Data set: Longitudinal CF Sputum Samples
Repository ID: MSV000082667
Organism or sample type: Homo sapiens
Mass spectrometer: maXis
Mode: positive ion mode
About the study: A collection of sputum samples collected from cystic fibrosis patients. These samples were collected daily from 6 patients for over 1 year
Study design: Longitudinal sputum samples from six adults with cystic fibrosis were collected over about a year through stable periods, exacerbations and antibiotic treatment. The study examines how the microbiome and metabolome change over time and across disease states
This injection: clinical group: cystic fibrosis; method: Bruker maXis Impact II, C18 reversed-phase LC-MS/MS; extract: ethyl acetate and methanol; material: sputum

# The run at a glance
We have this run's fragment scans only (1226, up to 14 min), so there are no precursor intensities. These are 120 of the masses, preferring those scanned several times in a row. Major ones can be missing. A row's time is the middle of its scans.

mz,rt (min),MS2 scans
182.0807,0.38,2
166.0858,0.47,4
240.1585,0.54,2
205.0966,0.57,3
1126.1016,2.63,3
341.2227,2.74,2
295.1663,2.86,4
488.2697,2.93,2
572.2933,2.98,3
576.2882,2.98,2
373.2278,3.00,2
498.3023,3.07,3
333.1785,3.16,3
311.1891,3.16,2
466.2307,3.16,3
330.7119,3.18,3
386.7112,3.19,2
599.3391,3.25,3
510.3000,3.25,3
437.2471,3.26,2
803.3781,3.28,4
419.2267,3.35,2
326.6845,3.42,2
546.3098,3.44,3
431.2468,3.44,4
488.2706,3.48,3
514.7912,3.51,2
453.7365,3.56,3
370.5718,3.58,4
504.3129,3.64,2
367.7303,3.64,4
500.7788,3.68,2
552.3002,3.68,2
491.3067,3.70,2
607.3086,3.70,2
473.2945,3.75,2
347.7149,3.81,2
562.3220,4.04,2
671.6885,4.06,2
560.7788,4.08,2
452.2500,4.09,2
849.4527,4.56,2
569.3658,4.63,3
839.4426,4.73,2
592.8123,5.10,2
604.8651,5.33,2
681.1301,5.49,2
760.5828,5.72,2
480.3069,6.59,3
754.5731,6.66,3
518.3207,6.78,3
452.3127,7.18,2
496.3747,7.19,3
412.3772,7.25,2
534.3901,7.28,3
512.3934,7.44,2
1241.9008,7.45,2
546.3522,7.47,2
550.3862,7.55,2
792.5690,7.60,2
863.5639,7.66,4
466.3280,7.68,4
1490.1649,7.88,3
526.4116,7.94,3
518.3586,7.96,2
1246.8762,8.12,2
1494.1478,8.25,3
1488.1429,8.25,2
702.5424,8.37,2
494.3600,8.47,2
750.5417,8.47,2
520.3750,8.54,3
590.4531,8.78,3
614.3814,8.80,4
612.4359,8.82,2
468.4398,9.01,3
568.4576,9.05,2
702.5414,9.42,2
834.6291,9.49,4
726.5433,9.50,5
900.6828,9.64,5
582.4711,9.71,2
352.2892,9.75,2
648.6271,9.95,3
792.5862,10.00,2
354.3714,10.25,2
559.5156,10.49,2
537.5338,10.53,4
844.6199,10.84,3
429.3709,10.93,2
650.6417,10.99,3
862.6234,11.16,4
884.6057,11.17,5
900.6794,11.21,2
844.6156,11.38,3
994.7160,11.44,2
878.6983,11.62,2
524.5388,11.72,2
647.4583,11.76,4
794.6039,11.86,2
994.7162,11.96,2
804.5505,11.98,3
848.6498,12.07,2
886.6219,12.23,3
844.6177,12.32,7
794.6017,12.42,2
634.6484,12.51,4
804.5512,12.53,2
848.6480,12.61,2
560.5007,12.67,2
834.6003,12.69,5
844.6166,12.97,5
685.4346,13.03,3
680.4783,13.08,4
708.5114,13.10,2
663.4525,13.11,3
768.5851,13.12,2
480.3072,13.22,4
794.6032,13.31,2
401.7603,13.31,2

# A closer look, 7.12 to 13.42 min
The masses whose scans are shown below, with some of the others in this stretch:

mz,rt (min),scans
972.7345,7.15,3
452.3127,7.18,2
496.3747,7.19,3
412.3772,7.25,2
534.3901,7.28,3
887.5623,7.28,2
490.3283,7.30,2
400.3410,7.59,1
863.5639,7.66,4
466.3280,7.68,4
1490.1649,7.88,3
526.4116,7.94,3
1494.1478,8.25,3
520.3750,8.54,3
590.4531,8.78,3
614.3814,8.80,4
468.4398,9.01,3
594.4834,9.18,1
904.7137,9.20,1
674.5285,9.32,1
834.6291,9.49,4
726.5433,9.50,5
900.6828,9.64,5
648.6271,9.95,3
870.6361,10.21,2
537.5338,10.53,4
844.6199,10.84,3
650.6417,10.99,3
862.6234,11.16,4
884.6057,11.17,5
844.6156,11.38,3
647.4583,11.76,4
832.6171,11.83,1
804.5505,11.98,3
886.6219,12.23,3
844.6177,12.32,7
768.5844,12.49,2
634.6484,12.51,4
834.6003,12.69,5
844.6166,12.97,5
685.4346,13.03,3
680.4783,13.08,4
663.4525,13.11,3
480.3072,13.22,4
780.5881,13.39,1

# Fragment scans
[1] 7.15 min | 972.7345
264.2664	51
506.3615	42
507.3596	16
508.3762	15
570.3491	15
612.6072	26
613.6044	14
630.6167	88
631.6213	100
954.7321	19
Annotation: Likely the lipid Hex2Cer 42:2;O2 (C54H101NO13, [M+H]+). Estimated probability 0.88.
Peak assignments: m/z 506.3615 C33H48NO3+; m/z 507.3596 C37H47O+; m/z 508.3762 C33H50NO3+; m/z 612.6072 C42H78NO+; m/z 630.6167 C42H80NO2+

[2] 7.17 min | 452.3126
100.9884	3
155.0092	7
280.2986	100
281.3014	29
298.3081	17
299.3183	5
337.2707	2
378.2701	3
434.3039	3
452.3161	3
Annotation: Tentatively the lipid LPE O-17:1 (C22H46NO6P, [M+H]+). Estimated probability 0.61.
Peak assignments: m/z 155.0092 C3H8O5P+; m/z 280.2986 C19H38N+ (C3H9O6P lost); m/z 452.3161 precursor

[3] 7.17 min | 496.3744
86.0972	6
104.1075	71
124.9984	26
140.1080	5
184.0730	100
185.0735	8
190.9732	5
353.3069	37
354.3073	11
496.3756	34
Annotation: Tentatively the lipid LPC O-17:0 (C25H54NO6P, [M+H]+). A better scan would help confirm this. Estimated probability 0.54.
Peak assignments: m/z 104.1075 C5H14NO+; m/z 496.3756 precursor

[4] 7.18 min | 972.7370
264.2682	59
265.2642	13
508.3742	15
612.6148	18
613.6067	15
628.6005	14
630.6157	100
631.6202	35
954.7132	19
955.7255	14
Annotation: Ion C54H102NO13+, likely [M+H]+ of C54H101NO13; structure open. A better scan would help confirm this. Estimated probability 0.91.
Peak assignments: m/z 264.2682 C18H34N+; m/z 508.3742 C30H52O6+•; m/z 628.6005 C42H78NO2+; m/z 630.6157 C42H80NO2+; m/z 955.7255 C54H101NO12+•

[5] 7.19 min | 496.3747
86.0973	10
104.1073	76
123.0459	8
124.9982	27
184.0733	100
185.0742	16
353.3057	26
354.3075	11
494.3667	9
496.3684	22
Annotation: [M+H]+ of C25H54NO6P; a weak lead is 1-O-hexadecyl-2-C-methyl-3-phosphatidylcholine, CCCCCCCCCCCCCCCCOCC(C)(O)COP(=O)([O-])OCC[N+](C)(C)C or something close to it. A better scan would help confirm this. Estimated probability 0.54.
Peak assignments: m/z 104.1073 C5H14NO+
Structure candidates for C25H54NO6P [M+H]+, most likely first: 1-O-hexadecyl-2-C-methyl-3-phosphatidylcholine, CCCCCCCCCCCCCCCCOCC(C)(O)COP(=O)([O-])OCC[N+](C)(C)C (35%); 1-O-Hexadecyl-2-O-methyl-rac-glycero-3-phosphocholine, CCCCCCCCCCCCCCCCOCC(COP(=O)([O-])OCC[N+](C)(C)C)OC (6%); not listed (59%)

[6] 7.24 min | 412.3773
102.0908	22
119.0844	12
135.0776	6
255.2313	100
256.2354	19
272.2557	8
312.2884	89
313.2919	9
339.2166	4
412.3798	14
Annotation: Ion C25H50NO3+, likely [M+H]+ of C25H49NO3; structure open. A better scan would help confirm this. Estimated probability 0.86.
Peak assignments: m/z 102.0908 C5H12NO+; m/z 119.0844 C9H11+; m/z 255.2313 C16H31O2+ (C9H19NO lost); m/z 312.2884 C19H38NO2+ (C6H12O lost); m/z 412.3798 precursor
Structure candidates for C25H49NO3 [M+H]+, most likely first: CCCCCCCCCCCCCC(=O)OCCN1C(C)(C)CC(O)CC1(C)C (in silico) (18%); not listed (82%)

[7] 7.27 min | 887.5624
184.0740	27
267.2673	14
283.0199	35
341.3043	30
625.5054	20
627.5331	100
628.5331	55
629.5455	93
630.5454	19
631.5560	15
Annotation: Tentatively the lipid PI 38:4 (C47H83O13P, [M+H]+). Estimated probability 0.51.
Peak assignments: m/z 267.2673 C18H35O+; m/z 283.0199 C8H12O9P+; m/z 341.3043 C21H41O3+; m/z 627.5331 C41H71O4+; m/z 629.5455 C41H73O4+

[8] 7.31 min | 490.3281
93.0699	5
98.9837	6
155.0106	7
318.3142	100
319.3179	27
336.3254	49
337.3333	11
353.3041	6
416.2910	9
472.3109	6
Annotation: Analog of LPE O-18:2; mass difference +26.0157, +C2H2. (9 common, 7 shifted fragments) Likely C25H48NO6P, observed as [M+H]+. The formula is firmer than the structure.
Peak assignments: m/z 93.0699 C7H9+; m/z 98.9837 H4O4P+; m/z 155.0106 C3H8O5P+; m/z 318.3142 C22H40N+ (C3H9O6P lost); m/z 336.3254 C22H42NO+ (C3H7O5P lost); m/z 416.2910 C22H43NO4P+ (C3H6O2 lost)

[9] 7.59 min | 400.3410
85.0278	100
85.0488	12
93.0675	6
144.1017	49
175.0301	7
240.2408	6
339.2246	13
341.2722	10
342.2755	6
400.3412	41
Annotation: Composition C23H46NO4+; not identified further. Estimated probability 1.00.
Peak assignments: m/z 85.0278 C4H5O2+; m/z 144.1017 C7H14NO2+; m/z 400.3412 precursor

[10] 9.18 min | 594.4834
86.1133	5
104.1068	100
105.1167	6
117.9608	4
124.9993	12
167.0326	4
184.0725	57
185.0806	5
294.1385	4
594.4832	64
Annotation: Ion C32H69NO6P+, likely [M+H]+ of C32H68NO6P; structure open. Estimated probability 0.96. Class: Glycerophospholipids.
Peak assignments: m/z 104.1068 C5H14NO+; m/z 124.9993 C2H6O4P+; m/z 594.4832 precursor

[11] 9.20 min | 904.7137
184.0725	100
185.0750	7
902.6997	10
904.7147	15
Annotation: Ion C54H99NO7P+, likely [M+H]+ of C54H98NO7P; structure open. Estimated probability 0.90. Class: Glycerophospholipids.

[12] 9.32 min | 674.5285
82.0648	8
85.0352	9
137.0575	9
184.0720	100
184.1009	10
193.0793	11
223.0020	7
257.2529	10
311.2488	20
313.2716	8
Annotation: Ion formula probably C37H74N2O6P+. What was isolated is the M+1 isotope of that ion. Estimated probability 0.52.

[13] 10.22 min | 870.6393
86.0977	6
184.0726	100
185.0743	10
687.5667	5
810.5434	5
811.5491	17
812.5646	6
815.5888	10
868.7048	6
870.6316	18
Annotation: Ion formula probably C52H89NO7P+. A better scan would help confirm this. Estimated probability 0.64.
Peak assignments: m/z 815.5888 C49H84O7P+ (C3H5N lost); m/z 870.6316 precursor

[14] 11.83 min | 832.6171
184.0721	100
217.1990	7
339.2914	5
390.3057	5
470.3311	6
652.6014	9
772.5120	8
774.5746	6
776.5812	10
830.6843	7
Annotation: Level 4: C49H87NO7P+.
Peak assignments: m/z 652.6014 C44H78NO2+ (C5H9O5P lost); m/z 774.5746 C46H81NO6P+ (C3H6O lost)

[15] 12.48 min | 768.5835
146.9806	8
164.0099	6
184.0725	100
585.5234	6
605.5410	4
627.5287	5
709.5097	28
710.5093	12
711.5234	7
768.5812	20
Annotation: Best formula C42H84NO7P as [M+Na]+; not identified further.
Peak assignments: m/z 146.9806 C2H5NaO4P+; m/z 585.5234 C39H69O3+; m/z 709.5097 C39H75NaO7P+ (C3H9N lost); m/z 710.5093 C38H74NNaO7P+ (C4H10 lost); m/z 768.5812 precursor

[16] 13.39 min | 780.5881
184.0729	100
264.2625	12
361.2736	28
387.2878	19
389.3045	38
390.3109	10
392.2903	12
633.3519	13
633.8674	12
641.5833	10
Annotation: Ion formula probably C45H83NO7P+. Estimated probability 0.89. Class: Glycerophospholipids.
Peak assignments: m/z 361.2736 C23H37O3+; m/z 387.2878 C25H39O3+; m/z 389.3045 C25H41O3+; m/z 390.3109 C21H45NO3P+; m/z 392.2903 C20H43NO4P+; m/z 641.5833 C43H77O3+ (C2H6NO4P lost)

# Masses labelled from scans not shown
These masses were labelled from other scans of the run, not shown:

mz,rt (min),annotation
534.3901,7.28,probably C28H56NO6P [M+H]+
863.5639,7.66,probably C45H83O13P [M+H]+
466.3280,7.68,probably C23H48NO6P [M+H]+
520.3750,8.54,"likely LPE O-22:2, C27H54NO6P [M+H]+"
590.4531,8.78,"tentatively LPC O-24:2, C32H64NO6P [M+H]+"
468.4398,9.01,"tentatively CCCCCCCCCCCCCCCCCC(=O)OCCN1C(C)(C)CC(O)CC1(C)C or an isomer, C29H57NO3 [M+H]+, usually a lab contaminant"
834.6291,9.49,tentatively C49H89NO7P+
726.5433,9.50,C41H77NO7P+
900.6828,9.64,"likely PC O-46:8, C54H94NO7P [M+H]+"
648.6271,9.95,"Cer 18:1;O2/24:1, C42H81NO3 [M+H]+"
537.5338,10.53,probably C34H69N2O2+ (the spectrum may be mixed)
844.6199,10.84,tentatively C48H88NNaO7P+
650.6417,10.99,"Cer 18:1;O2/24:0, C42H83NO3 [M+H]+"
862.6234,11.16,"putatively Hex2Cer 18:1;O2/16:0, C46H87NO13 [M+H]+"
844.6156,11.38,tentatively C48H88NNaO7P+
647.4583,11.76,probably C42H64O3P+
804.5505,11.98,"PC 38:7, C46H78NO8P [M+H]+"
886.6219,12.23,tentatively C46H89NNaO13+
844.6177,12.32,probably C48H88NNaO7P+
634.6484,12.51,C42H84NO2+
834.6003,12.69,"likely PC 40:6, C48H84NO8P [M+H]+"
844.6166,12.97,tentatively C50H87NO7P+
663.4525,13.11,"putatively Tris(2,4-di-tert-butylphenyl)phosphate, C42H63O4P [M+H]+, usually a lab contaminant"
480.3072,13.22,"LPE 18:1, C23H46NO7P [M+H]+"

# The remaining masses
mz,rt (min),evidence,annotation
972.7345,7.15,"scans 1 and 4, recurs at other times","likely Hex2Cer 42:2;O2, C54H101NO13 [M+H]+ (perhaps background, or a peak's tail)"
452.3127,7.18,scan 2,"tentatively LPE O-17:1, C22H46NO6P [M+H]+"
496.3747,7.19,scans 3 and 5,"tentatively LPC O-17:0, C25H54NO6P [M+H]+"
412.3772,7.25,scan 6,probably C25H49NO3 [M+H]+
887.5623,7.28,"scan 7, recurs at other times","tentatively PI 38:4, C47H83O13P [M+H]+ (perhaps background, or a peak's tail)"
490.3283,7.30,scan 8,probably C25H48NO6P [M+H]+
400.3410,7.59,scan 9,C23H46NO4+
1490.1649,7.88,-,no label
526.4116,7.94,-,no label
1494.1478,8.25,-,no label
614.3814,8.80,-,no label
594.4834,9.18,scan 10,probably C32H68NO6P [M+H]+
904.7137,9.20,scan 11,probably C54H98NO7P [M+H]+
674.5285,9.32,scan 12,perhaps an isotope peak of C37H74N2O6P+
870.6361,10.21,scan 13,tentatively C52H89NO7P+
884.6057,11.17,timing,probably [M+Na]+ of the molecule that gives 862.6234 (putatively Hex2Cer 18:1;O2/16:0)
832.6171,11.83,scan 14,C49H87NO7P+
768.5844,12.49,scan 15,probably C42H84NO7P [M+Na]+
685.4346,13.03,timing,"probably [M+Na]+ of the molecule that gives 663.4525 (putatively Tris(2,4-di-tert-butylphenyl)phosphate), usually a lab contaminant"
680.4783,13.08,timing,"probably [M+NH4]+ of the molecule that gives 663.4525 (putatively Tris(2,4-di-tert-butylphenyl)phosphate), usually a lab contaminant"
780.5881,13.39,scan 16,tentatively C45H83NO7P+

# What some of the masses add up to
- At 11.16 min, 2 masses probably come from one molecule, putatively Hex2Cer 18:1;O2/16:0 (C46H87NO13): 862.6234 [M+H]+ and 884.6057 [M+Na]+.
- At 13.11 min, 3 masses probably come from one molecule, putatively Tris(2,4-di-tert-butylphenyl)phosphate (C42H63O4P), usually a lab contaminant: 663.4525 [M+H]+, 685.4346 [M+Na]+ and 680.4783 [M+NH4]+.